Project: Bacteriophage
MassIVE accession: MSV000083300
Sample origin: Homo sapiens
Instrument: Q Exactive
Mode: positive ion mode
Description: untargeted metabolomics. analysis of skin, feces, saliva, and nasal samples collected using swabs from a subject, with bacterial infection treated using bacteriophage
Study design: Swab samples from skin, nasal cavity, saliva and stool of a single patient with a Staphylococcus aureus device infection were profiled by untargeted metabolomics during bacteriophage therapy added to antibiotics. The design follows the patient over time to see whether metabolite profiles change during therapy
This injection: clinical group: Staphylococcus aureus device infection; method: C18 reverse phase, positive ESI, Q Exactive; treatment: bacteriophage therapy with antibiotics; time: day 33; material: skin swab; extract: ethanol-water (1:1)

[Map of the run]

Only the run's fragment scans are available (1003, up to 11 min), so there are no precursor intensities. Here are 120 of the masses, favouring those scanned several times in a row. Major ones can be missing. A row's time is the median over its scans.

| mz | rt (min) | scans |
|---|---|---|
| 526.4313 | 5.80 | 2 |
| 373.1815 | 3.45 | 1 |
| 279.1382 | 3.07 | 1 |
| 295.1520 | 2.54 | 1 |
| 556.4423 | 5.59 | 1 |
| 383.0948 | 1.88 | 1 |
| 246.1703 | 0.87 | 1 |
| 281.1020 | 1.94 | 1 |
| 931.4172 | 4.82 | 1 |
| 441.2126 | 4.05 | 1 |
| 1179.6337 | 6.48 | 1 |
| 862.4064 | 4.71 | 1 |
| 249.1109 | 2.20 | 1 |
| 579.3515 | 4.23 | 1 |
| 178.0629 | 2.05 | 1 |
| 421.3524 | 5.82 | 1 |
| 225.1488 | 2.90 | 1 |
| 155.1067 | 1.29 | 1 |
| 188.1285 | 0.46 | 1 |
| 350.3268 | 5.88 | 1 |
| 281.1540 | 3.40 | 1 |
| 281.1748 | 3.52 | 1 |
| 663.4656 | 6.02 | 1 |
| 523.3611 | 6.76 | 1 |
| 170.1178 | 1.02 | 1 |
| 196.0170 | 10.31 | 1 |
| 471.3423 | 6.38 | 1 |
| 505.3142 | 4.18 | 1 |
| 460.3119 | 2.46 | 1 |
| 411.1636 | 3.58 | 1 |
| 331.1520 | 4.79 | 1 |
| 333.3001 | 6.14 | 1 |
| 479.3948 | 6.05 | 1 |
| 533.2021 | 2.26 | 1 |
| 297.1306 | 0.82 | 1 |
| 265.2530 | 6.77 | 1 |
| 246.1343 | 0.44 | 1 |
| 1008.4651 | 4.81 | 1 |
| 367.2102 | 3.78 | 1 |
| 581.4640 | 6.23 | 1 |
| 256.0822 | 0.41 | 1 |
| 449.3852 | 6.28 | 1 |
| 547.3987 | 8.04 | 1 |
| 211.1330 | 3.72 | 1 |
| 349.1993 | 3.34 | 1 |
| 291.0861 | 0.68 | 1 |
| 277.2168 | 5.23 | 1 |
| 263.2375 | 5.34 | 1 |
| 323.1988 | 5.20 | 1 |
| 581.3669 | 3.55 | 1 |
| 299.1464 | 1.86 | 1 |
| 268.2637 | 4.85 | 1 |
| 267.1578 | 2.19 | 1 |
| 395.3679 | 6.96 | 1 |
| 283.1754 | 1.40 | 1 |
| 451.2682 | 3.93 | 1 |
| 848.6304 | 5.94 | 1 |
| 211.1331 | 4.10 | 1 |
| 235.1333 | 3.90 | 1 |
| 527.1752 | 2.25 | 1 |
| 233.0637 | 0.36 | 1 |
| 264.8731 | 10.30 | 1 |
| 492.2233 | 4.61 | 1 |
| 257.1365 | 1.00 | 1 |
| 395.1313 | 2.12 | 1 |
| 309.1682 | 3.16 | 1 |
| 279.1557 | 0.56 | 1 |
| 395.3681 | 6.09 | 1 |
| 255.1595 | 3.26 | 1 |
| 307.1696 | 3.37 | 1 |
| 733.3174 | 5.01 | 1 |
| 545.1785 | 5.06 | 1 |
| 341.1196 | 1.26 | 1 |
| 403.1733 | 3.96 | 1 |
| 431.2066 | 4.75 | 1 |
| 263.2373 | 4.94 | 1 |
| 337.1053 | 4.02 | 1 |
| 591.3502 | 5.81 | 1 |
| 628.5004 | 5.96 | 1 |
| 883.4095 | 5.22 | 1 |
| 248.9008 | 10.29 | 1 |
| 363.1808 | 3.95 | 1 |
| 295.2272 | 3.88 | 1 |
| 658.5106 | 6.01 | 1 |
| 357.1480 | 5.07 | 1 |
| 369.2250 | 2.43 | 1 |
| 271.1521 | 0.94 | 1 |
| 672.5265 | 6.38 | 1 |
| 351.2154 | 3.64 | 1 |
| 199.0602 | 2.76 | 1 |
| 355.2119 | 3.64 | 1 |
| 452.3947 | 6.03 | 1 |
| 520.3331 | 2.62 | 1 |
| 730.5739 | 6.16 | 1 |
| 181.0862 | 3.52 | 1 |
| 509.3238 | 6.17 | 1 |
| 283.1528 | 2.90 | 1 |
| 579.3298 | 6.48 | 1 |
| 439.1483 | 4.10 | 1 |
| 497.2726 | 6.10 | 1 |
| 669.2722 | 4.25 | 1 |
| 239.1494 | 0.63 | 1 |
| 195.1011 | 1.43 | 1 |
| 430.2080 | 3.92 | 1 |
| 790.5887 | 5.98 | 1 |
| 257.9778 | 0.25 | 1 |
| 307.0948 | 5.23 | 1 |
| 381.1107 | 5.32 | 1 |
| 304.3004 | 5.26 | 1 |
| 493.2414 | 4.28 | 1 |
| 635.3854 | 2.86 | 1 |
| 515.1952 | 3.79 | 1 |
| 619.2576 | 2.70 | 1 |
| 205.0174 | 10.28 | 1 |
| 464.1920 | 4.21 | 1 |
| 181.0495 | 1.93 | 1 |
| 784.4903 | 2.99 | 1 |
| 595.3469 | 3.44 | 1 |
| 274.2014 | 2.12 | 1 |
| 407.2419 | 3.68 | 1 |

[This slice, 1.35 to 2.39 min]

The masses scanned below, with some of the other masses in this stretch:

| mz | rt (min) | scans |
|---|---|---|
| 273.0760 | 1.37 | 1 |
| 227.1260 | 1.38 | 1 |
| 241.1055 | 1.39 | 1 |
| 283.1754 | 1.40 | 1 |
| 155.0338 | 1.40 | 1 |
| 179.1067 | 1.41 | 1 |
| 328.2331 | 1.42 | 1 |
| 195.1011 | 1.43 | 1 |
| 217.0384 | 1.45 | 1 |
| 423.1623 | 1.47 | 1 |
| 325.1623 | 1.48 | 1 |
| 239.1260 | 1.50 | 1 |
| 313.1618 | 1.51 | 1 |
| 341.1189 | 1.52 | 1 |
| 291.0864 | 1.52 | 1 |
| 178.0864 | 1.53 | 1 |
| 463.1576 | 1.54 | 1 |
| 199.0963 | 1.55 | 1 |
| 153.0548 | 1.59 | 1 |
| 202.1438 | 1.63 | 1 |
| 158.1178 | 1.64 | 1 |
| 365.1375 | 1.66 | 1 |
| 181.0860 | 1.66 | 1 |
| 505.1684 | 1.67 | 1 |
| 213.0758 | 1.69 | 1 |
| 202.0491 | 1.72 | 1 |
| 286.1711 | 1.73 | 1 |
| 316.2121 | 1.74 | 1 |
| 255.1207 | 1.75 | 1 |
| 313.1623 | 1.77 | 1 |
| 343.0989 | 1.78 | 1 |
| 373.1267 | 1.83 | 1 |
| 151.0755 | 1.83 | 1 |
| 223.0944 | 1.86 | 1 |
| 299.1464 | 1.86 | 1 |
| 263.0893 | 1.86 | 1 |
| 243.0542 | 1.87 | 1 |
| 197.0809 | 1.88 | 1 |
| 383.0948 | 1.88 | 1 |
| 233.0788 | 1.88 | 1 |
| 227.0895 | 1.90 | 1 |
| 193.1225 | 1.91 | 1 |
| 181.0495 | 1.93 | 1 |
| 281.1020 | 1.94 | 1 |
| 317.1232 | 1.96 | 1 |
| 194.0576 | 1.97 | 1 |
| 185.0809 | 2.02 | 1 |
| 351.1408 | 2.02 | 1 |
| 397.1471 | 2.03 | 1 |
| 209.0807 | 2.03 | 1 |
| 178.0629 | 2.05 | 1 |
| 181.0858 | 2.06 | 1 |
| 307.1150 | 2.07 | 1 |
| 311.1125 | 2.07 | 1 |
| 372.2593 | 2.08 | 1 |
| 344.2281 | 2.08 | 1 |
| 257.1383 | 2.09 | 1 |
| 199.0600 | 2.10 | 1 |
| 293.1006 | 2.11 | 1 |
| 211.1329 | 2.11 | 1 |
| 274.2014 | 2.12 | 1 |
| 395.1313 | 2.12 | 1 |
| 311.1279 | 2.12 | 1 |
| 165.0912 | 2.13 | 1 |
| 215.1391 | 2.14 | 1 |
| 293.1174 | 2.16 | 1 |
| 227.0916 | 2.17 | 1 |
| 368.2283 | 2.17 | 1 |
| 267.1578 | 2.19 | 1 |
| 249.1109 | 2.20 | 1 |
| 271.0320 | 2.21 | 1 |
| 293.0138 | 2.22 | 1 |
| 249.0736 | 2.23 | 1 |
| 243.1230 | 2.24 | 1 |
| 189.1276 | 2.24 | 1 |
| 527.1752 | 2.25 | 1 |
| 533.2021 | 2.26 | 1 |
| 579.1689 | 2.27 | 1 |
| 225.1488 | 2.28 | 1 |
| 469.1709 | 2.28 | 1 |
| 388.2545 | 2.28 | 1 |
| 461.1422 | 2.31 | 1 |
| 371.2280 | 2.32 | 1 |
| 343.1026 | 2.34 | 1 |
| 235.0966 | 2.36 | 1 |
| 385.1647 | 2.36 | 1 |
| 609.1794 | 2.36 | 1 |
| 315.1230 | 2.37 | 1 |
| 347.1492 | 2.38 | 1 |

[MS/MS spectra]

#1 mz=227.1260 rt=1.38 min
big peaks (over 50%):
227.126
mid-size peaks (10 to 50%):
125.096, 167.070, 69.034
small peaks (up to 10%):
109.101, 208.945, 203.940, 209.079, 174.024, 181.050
Fragments with one fitting formula: 125.096 C8H13O+. Formula: undetermined. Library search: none.

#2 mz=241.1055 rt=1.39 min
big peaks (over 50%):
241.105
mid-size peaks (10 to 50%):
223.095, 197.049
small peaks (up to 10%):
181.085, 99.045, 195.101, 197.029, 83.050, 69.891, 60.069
Ion C10H18NaO5+, likely [M+Na]+ of C10H18O5; structure open. This scan alone may not settle the call. Confidence 0.75.
Peaks: m/z 83.050 C5H7O+ loss of C5H11NaO4 | m/z 99.045 C5H7O2+ loss of C5H11NaO3 | m/z 181.085 C10H13O3+ | m/z 223.095 C10H16NaO4+ loss of H2O | m/z 241.105 precursor

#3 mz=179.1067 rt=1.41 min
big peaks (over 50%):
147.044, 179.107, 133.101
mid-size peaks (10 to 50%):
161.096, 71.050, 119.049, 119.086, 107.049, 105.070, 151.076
Ion C11H15O2+, likely [M+H]+ of C11H14O2; structure open. Confidence 0.72.
Peaks: m/z 71.050 C4H7O+ loss of C7H8O | m/z 105.070 C8H9+ loss of C3H6O2 | m/z 107.049 C7H7O+ loss of C4H8O | m/z 119.049 C8H7O+ loss of C3H8O | m/z 119.086 C9H11+ loss of C2H4O2 | m/z 133.101 C10H13+ loss of CH2O2 | m/z 151.076 C9H11O2+ loss of C2H4 | m/z 161.096 C11H13O+ loss of H2O | m/z 179.107 precursor
Candidates, with the chance of each: Loliolide, CC1(C)CC(O)CC2(C)OC(=O)C=C12 as [M+H-H2O]+ 0.19 | 4a,7-dimethyl-6,8a-dihydro-5H-chromen-2-one, CC1=CC2OC(=O)C=CC2(C)CC1 as [M+H]+ 0.04 | other 0.77

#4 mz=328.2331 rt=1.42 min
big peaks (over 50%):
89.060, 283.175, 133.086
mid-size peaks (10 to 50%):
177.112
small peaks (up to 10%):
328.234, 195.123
Tentatively CCOCCOCCOCCOCCOCCOCCO (C14H30O7, [M+NH4]+). Confidence 0.63.
Peaks: m/z 89.060 C4H9O2+ | m/z 133.086 C6H13O3+ | m/z 177.112 C8H17O4+ | m/z 195.123 C8H19O5+ loss of C6H15NO2 | m/z 283.175 C12H27O7+ loss of C2H7N | m/z 328.234 precursor
Candidates for C14H30O7 [M+NH4]+, with the chance of each: CCOCCOCCOCCOCCOCCOCCO 0.63 | other 0.37

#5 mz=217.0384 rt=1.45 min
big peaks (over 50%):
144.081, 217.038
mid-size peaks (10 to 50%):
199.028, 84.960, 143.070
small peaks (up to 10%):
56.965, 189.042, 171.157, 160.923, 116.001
Mass differences fit H2O to 199.028. Fragments with one fitting formula: 143.070 C7H11O3+. Formula: undetermined. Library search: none.

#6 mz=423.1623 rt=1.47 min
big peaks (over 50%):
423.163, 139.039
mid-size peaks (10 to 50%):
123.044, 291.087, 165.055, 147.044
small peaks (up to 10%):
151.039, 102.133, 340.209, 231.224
Fragments with one fitting formula: 139.039 C7H7O3+, 123.044 C7H7O2+. Formula: undetermined. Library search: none.

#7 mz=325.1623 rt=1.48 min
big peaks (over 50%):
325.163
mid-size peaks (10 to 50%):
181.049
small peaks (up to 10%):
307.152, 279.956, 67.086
Ion formula probably C15H26NaO6+. This scan alone may not settle the call.

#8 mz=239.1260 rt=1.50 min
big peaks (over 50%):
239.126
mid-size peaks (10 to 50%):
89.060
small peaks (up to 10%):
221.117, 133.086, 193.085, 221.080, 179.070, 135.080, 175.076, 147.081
Composition C11H20NaO4+; not identified further. This scan alone may not settle the call.

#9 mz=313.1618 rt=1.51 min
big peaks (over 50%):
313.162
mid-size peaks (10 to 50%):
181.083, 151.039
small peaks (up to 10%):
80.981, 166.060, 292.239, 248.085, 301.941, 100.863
Ion formula probably C14H26NaO6+. This scan alone may not settle the call. Confidence 0.87.
Peaks: m/z 151.039 C8H7O3+ | m/z 181.083 C8H14NaO3+ loss of C6H12O3 | m/z 313.162 precursor

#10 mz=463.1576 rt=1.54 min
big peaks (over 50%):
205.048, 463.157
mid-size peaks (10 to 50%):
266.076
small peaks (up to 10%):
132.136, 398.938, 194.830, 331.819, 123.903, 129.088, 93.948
Ion formula probably C21H28NaO10+. Confidence 0.76.
Peaks: m/z 205.048 C9H10NaO4+ | m/z 266.076 C11H15NaO6+• | m/z 463.157 precursor

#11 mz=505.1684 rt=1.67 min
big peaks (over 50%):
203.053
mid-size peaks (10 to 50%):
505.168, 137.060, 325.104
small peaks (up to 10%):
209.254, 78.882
Tentatively Hovetrichoside A, COc1cc(C(CO)C(OC2OC(CO)C(O)C(O)C2O)c2ccc(O)c(OC)c2)ccc1O or a related isomer (C23H30O11, [M+Na]+). Confidence 0.60.
Peaks: m/z 137.060 C8H9O2+ | m/z 203.053 C6H12NaO6+ | m/z 505.168 precursor

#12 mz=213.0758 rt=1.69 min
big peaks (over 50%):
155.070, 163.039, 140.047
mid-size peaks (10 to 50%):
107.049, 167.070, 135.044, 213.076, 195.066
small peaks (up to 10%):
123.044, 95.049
Likely Danielone, COc1cc(C(=O)CO)cc(OC)c1O (C10H12O5, [M+H]+). Confidence 0.75.
Peaks: m/z 95.049 C6H7O+ loss of C4H6O4 | m/z 107.049 C7H7O+ loss of C3H6O4 | m/z 123.044 C7H7O2+ loss of C3H6O3 | m/z 135.044 C8H7O2+ methylenedioxybenzyl or methoxybenzoyl | m/z 140.047 C7H8O3+• | m/z 155.070 C8H11O3+ (piece *c1cc(OC)c(O)c(OC)c1) | m/z 163.039 C9H7O3+ | m/z 167.070 C9H11O3+ loss of CH2O2 | m/z 195.066 C10H11O4+ loss of H2O | m/z 213.076 precursor
Candidates for C10H12O5 [M+H]+, with the chance of each: Danielone, COc1cc(C(=O)CO)cc(OC)c1O 0.75 | other 0.25

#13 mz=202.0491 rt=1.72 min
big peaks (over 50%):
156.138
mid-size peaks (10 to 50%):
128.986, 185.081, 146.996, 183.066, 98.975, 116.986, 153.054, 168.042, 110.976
Fragments with one fitting formula: 153.054 C8H9O3+. Formula: undetermined. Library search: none.

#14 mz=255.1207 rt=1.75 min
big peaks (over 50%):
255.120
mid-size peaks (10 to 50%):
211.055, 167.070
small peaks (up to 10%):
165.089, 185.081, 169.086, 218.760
Ion formula probably C11H20NaO5+. This scan alone may not settle the call. Confidence 0.82.
Peaks: m/z 165.089 C8H14NaO2+ loss of C3H6O3 | m/z 167.070 C9H11O3+ | m/z 169.086 C9H13O3+ | m/z 185.081 C9H13O4+ | m/z 255.120 precursor

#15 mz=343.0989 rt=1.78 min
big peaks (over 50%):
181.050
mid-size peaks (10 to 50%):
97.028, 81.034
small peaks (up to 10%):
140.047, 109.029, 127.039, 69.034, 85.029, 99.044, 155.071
Fragments with one fitting formula: 155.071 C8H11O3+, 127.039 C6H7O3+, 109.029 C6H5O2+, 99.044 C5H7O2+, 97.028 C5H5O2+, 85.029 C4H5O2+, 81.034 C5H5O+, 69.034 C4H5O+. Formula: undetermined. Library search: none.

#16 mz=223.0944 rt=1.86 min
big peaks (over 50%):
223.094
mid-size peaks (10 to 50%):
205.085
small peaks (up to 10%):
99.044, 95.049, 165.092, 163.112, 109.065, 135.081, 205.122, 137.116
Ion C10H16NaO4+, likely [M+Na]+ of C10H16O4; structure open. Confidence 0.73.
Peaks: m/z 95.049 C6H7O+ loss of C4H9NaO3 | m/z 99.044 C5H7O2+ loss of C5H9NaO2 | m/z 109.065 C7H9O+ loss of C3H7NaO3 | m/z 135.081 C9H11O+ | m/z 165.092 C10H13O2+ | m/z 223.094 precursor

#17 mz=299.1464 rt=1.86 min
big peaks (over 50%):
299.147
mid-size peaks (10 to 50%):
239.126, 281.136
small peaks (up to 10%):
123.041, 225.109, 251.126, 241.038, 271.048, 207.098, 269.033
Ion C13H24NaO6+, likely [M+Na]+ of C13H24O6; structure open. This scan alone may not settle the call. Confidence 0.92.
Peaks: m/z 123.041 C5H8NaO2+ loss of C8H16O4 | m/z 225.109 C10H18NaO4+ loss of C3H6O2 | m/z 239.126 C11H20NaO4+ loss of C2H4O2 | m/z 251.126 C12H20NaO4+ loss of CH4O2 | m/z 281.136 C13H22NaO5+ loss of H2O | m/z 299.147 precursor

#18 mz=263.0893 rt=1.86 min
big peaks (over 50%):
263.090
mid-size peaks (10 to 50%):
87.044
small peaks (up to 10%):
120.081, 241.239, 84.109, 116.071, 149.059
Fragments with one fitting formula: 120.081 C8H10N+, 87.044 C4H7O2+. Formula: undetermined. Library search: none.

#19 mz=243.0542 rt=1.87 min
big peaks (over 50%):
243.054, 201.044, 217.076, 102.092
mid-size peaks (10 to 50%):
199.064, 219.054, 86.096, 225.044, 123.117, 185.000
Mass differences fit H2O to 225.044, C2H2O to 201.044, CO2 to 199.064. Formula: undetermined. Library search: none.

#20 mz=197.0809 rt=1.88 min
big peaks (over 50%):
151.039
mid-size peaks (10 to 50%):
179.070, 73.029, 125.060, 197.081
Tentatively beta-Hydroxypropiovanillone, COc1cc(C(=O)CCO)ccc1O (C10H12O4, [M+H]+). Confidence 0.58.
Peaks: m/z 73.029 C3H5O2+ loss of C7H8O2 | m/z 125.060 C7H9O2+ loss of C3H4O2 | m/z 151.039 C8H7O3+ loss of C2H6O | m/z 179.070 C10H11O3+ loss of H2O | m/z 197.081 precursor
Candidates for C10H12O4 [M+H]+, with the chance of each: beta-Hydroxypropiovanillone, COc1cc(C(=O)CCO)ccc1O 0.58 | 3-hydroxy-1-(3-hydroxy-4-methoxyphenyl)propan-1-one, COc1ccc(C(=O)CCO)cc1O 0.03 | other 0.39

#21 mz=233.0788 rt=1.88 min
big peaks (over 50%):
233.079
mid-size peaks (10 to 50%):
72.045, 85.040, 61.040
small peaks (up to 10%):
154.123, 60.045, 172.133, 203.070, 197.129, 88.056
Ion formula probably C11H14NaO4+. May be an in-source fragment.

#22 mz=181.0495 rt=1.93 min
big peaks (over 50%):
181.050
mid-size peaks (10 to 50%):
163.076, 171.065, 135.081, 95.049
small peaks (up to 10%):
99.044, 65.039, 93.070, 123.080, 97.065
Composition C9H9O4+; not identified further.

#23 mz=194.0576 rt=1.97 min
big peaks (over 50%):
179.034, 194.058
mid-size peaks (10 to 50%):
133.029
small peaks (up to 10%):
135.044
Probably not a sample metabolite as such: calcium adduct ion, CaC4H14N2O4+. Confidence 0.63.

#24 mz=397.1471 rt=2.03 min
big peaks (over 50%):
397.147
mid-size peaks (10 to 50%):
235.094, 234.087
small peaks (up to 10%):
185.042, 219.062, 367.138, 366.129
Tentatively Dihydrosyringin, COc1cc(CCCO)cc(OC)c1OC1OC(CO)C(O)C(O)C1O or a related isomer (C17H26O9, [M+Na]+). Confidence 0.54. Class: Organooxygen compounds.
Peaks: m/z 185.042 C6H10NaO5+ | m/z 219.062 C10H12NaO4+ loss of C7H14O5 | m/z 234.087 C11H15NaO4+• | m/z 235.094 C11H16NaO4+ loss of C6H10O5 | m/z 367.138 C16H24NaO8+ loss of CH2O | m/z 397.147 precursor

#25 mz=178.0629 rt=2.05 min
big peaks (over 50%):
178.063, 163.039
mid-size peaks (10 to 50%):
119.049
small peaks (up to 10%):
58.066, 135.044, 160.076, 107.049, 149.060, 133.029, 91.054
Probably not a sample metabolite as such: calcium adduct ion, CaC4H14N2O3+. Confidence 0.57.

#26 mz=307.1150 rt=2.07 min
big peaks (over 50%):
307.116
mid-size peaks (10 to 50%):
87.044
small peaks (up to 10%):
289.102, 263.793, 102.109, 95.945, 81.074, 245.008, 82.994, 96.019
Fragments with one fitting formula: 87.044 C4H7O2+. Formula: undetermined. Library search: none.

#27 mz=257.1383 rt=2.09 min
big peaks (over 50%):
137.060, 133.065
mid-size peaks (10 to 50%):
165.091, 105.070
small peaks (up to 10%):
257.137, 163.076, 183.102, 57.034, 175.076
Composition C13H21O5+; not identified further. Confidence 1.00.
Peaks: m/z 57.034 C3H5O+ | m/z 105.070 C8H9+ loss of C5H12O5 | m/z 133.065 C9H9O+ | m/z 137.060 C8H9O2+ loss of C5H12O3 | m/z 163.076 C10H11O2+ | m/z 165.091 C10H13O2+ loss of C3H8O3 | m/z 175.076 C11H11O2+ | m/z 183.102 C10H15O3+ loss of C3H6O2 | m/z 257.137 precursor

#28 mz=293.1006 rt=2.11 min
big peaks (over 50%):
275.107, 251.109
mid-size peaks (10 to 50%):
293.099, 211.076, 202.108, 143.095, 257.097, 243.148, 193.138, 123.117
Fragments with one fitting formula: 123.117 C9H15+. Formula: undetermined. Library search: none.

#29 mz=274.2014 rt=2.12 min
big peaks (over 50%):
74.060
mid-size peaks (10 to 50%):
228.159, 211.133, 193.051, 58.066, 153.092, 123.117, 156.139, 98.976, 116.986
Mass differences fit C2H6O to 228.159. Tentative formulas, best first: C14H28NO4+, score 0.58. If C14H28NO4+: fragment formulas: 228.159 C12H22NO3+, 211.133 C12H19O3+, 156.139 C9H18NO+, 123.117 C9H15+, 74.060 C3H8NO+, 58.066 C3H8N+. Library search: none.

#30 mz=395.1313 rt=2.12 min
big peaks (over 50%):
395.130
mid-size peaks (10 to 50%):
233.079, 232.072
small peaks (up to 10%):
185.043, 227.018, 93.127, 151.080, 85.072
[M+Na]+ of C17H24O9; probably Syringin, COc1cc(C=CCO)cc(OC)c1OC1OC(CO)C(O)C(O)C1O or a near isomer. Confidence 0.74.
Peaks: m/z 185.043 C6H10NaO5+ | m/z 232.072 C11H13NaO4+• | m/z 233.079 C11H14NaO4+ loss of C6H10O5 | m/z 395.130 precursor
Candidates for C17H24O9 [M+Na]+, with the chance of each: Syringin, COc1cc(C=CCO)cc(OC)c1OC1OC(CO)C(O)C(O)C1O 0.15 | other 0.85

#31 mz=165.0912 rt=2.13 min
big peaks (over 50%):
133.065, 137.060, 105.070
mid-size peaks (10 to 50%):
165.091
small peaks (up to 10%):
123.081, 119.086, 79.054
Composition C10H13O2+; not identified further. Confidence 1.00.
Peaks: m/z 79.054 C6H7+ loss of C4H6O2 | m/z 105.070 C8H9+ loss of C2H4O2 | m/z 119.086 C9H11+ loss of CH2O2 | m/z 123.081 C8H11O+ loss of C2H2O | m/z 133.065 C9H9O+ loss of CH4O | m/z 137.060 C8H9O2+ loss of C2H4 | m/z 165.091 precursor

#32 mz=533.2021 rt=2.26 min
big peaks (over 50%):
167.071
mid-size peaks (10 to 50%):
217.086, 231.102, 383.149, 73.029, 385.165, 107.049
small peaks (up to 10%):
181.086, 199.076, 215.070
Composition C27H33O11+; not identified further. Confidence 0.99.
Peaks: m/z 73.029 C3H5O2+ | m/z 107.049 C7H7O+ | m/z 167.071 C9H11O3+ | m/z 181.086 C10H13O3+ | m/z 199.076 C13H11O2+ | m/z 215.070 C13H11O3+ | m/z 217.086 C13H13O3+ | m/z 231.102 C14H15O3+ | m/z 383.149 C22H23O6+ loss of C5H10O5 | m/z 385.165 C22H25O6+ loss of C5H8O5

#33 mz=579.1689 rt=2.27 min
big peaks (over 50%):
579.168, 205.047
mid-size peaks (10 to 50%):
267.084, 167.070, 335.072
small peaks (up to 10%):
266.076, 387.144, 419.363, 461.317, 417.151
Ion C25H32NaO14+, likely [M+Na]+ of C25H32O14; structure open. Confidence 0.90.
Peaks: m/z 167.070 C9H11O3+ | m/z 205.047 C9H10NaO4+ | m/z 266.076 C11H15NaO6+• | m/z 267.084 C11H16NaO6+ | m/z 387.144 C21H23O7+ loss of C4H9NaO7 | m/z 579.168 precursor
Candidates for C25H32O14 [M+Na]+, with the chance of each: COc1cc(C(=O)OCC2OC(Oc3c(OC)cc(C(O)C(O)CO)cc3OC)C(O)C(O)C2O)ccc1O (in silico) 0.13 | other 0.87

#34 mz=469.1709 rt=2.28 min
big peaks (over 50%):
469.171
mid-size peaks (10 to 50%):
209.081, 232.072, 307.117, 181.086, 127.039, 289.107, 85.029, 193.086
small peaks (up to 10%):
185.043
Composition C22H29O11+; not identified further. This ion alone may not settle the call. Confidence 0.96.
Peaks: m/z 85.029 C4H5O2+ | m/z 127.039 C6H7O3+ | m/z 181.086 C10H13O3+ | m/z 193.086 C11H13O3+ | m/z 209.081 C11H13O4+ | m/z 289.107 C16H17O5+ loss of C6H12O6 | m/z 307.117 C16H19O6+ loss of C6H10O5 | m/z 469.171 precursor

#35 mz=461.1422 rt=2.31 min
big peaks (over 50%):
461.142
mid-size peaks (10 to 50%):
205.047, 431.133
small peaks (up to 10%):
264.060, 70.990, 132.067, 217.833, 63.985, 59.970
Ion C21H26NaO10+, likely [M+Na]+ of C21H26O10; structure open. Confidence 0.92.
Peaks: m/z 205.047 C9H10NaO4+ | m/z 264.060 C11H13NaO6+• | m/z 431.133 C20H24NaO9+ loss of CH2O | m/z 461.142 precursor

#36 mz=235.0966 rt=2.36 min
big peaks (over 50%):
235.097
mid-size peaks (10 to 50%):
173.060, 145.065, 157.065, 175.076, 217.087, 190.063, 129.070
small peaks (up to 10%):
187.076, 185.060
Composition C13H15O4+; not identified further. Confidence 1.00.
Peaks: m/z 129.070 C10H9+ loss of C3H6O4 | m/z 145.065 C10H9O+ loss of C3H6O3 | m/z 157.065 C11H9O+ loss of C2H6O3 | m/z 173.060 C11H9O2+ loss of C2H6O2 | m/z 175.076 C11H11O2+ loss of C2H4O2 | m/z 185.060 C12H9O2+ | m/z 187.076 C12H11O2+ loss of CH4O2 | m/z 190.063 C11H10O3+• | m/z 217.087 C13H13O3+ loss of H2O | m/z 235.097 precursor

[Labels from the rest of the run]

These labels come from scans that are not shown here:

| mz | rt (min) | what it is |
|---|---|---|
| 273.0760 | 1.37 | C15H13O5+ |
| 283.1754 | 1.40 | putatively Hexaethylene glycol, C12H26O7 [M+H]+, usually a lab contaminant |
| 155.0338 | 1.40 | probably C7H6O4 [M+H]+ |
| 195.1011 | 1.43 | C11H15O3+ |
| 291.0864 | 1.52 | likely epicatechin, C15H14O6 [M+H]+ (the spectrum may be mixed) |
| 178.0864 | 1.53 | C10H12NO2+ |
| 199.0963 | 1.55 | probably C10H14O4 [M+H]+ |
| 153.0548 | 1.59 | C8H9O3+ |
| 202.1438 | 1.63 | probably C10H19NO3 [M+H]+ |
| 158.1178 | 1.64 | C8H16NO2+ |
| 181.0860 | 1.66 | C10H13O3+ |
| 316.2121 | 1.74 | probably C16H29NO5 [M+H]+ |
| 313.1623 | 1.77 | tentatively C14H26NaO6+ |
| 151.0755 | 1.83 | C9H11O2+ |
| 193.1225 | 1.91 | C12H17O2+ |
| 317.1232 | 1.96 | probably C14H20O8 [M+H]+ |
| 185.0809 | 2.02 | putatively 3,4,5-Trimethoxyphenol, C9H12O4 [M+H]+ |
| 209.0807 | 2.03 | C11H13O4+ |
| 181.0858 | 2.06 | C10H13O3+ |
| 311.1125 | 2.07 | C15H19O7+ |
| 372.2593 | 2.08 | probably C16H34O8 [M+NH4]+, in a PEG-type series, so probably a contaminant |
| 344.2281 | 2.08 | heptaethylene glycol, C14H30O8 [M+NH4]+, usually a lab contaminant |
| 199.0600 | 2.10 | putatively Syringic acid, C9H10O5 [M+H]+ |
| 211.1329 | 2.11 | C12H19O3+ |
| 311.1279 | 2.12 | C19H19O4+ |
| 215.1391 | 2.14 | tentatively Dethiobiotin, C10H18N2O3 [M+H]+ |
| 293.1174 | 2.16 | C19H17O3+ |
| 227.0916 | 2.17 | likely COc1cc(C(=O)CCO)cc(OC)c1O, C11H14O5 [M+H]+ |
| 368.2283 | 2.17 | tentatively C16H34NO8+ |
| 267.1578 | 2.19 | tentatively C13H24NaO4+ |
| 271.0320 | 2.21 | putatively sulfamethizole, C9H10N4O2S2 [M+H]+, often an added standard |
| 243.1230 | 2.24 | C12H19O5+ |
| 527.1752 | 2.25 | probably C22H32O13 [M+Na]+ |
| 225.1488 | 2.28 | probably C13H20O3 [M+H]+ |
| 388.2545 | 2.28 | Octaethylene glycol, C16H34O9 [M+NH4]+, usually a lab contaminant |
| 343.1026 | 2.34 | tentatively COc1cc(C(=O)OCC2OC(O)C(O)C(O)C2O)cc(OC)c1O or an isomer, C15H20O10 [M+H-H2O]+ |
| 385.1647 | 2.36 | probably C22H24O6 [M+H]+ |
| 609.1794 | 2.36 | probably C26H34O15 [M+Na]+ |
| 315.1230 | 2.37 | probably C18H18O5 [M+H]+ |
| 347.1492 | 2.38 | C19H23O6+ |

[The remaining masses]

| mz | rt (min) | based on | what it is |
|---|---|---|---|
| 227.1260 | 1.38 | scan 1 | unknown |
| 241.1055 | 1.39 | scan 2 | probably C10H18O5 [M+Na]+ |
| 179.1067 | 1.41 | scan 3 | probably C11H14O2 [M+H]+ |
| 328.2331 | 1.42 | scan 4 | tentatively CCOCCOCCOCCOCCOCCOCCO, C14H30O7 [M+NH4]+, usually a lab contaminant |
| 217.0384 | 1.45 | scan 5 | unknown |
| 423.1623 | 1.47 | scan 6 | unknown |
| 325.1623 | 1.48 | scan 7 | tentatively C15H26NaO6+ |
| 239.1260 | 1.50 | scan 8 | probably C11H20NaO4+ |
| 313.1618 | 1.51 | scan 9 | tentatively C14H26NaO6+ |
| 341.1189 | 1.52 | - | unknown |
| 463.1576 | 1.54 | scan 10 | tentatively C21H28NaO10+ |
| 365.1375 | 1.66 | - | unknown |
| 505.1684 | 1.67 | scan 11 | tentatively Hovetrichoside A or an isomer, C23H30O11 [M+Na]+ |
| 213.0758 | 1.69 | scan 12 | likely Danielone, C10H12O5 [M+H]+ |
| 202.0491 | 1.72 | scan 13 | unknown |
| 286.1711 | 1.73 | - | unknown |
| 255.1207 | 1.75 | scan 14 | tentatively C11H20NaO5+ |
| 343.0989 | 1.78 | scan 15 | unknown |
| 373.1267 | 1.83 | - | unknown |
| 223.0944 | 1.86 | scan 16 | probably C10H16O4 [M+Na]+ |
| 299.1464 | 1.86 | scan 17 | probably C13H24O6 [M+Na]+ |
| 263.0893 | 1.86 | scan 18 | unknown |
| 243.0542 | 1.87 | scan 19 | unknown |
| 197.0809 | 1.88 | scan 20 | tentatively beta-Hydroxypropiovanillone, C10H12O4 [M+H]+ |
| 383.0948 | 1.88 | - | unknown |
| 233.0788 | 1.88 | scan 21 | tentatively C11H14NaO4+ |
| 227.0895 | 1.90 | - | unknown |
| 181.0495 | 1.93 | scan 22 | probably C9H9O4+ |
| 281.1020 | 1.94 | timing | probably [M+H-2H2O]+ of the molecule that gives 317.1232 (C14H20O8) |
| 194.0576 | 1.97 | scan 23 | probably a calcium adduct ion |
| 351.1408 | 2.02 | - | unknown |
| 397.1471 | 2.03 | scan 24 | tentatively Dihydrosyringin or an isomer, C17H26O9 [M+Na]+ |
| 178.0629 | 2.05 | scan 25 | probably a calcium adduct ion |
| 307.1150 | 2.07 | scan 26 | unknown |
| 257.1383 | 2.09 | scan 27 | C13H21O5+ |
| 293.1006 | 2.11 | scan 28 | unknown |
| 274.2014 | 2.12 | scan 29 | unknown |
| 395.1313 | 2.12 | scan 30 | likely Syringin or an isomer, C17H24O9 [M+Na]+ |
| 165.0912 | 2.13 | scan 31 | C10H13O2+ |
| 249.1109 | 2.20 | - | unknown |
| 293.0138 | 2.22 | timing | probably [M+Na]+ of the molecule that gives 271.0320 (putatively sulfamethizole), often an added standard |
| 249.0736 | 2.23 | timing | probably [M+Na]+ of the molecule that gives 227.0916 (likely COc1cc(C(=O)CCO)cc(OC)c1O) |
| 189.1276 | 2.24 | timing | probably [M+H-2H2O]+ of the molecule that gives 225.1488 (C13H20O3) |
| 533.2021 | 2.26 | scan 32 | C27H33O11+ |
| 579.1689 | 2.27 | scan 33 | probably C25H32O14 [M+Na]+ |
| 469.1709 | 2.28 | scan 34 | probably C22H29O11+ |
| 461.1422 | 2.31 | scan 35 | probably C21H26O10 [M+Na]+ |
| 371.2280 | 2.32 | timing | probably [M+H]+ of the molecule that gives 388.2545 (Octaethylene glycol), usually a lab contaminant |
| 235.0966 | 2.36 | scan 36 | C13H15O4+ |

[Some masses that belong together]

- At 1.96 min, 2 masses probably come from one molecule, C14H20O8: 317.1232 [M+H]+ and 281.1020 [M+H-2H2O]+.
- At 2.17 min, 2 masses probably come from one molecule, likely COc1cc(C(=O)CCO)cc(OC)c1O (C11H14O5): 227.0916 [M+H]+ and 249.0736 [M+Na]+.
- At 2.21 min, 2 masses probably come from one molecule, putatively sulfamethizole (C9H10N4O2S2), often an added standard: 271.0320 [M+H]+ and 293.0138 [M+Na]+.
- At 2.28 min, 2 masses probably come from one molecule, C13H20O3: 225.1488 [M+H]+ and 189.1276 [M+H-2H2O]+.
- At 2.28 min, 2 masses probably come from one molecule, Octaethylene glycol (C16H34O9), usually a lab contaminant: 388.2545 [M+NH4]+ and 371.2280 [M+H]+.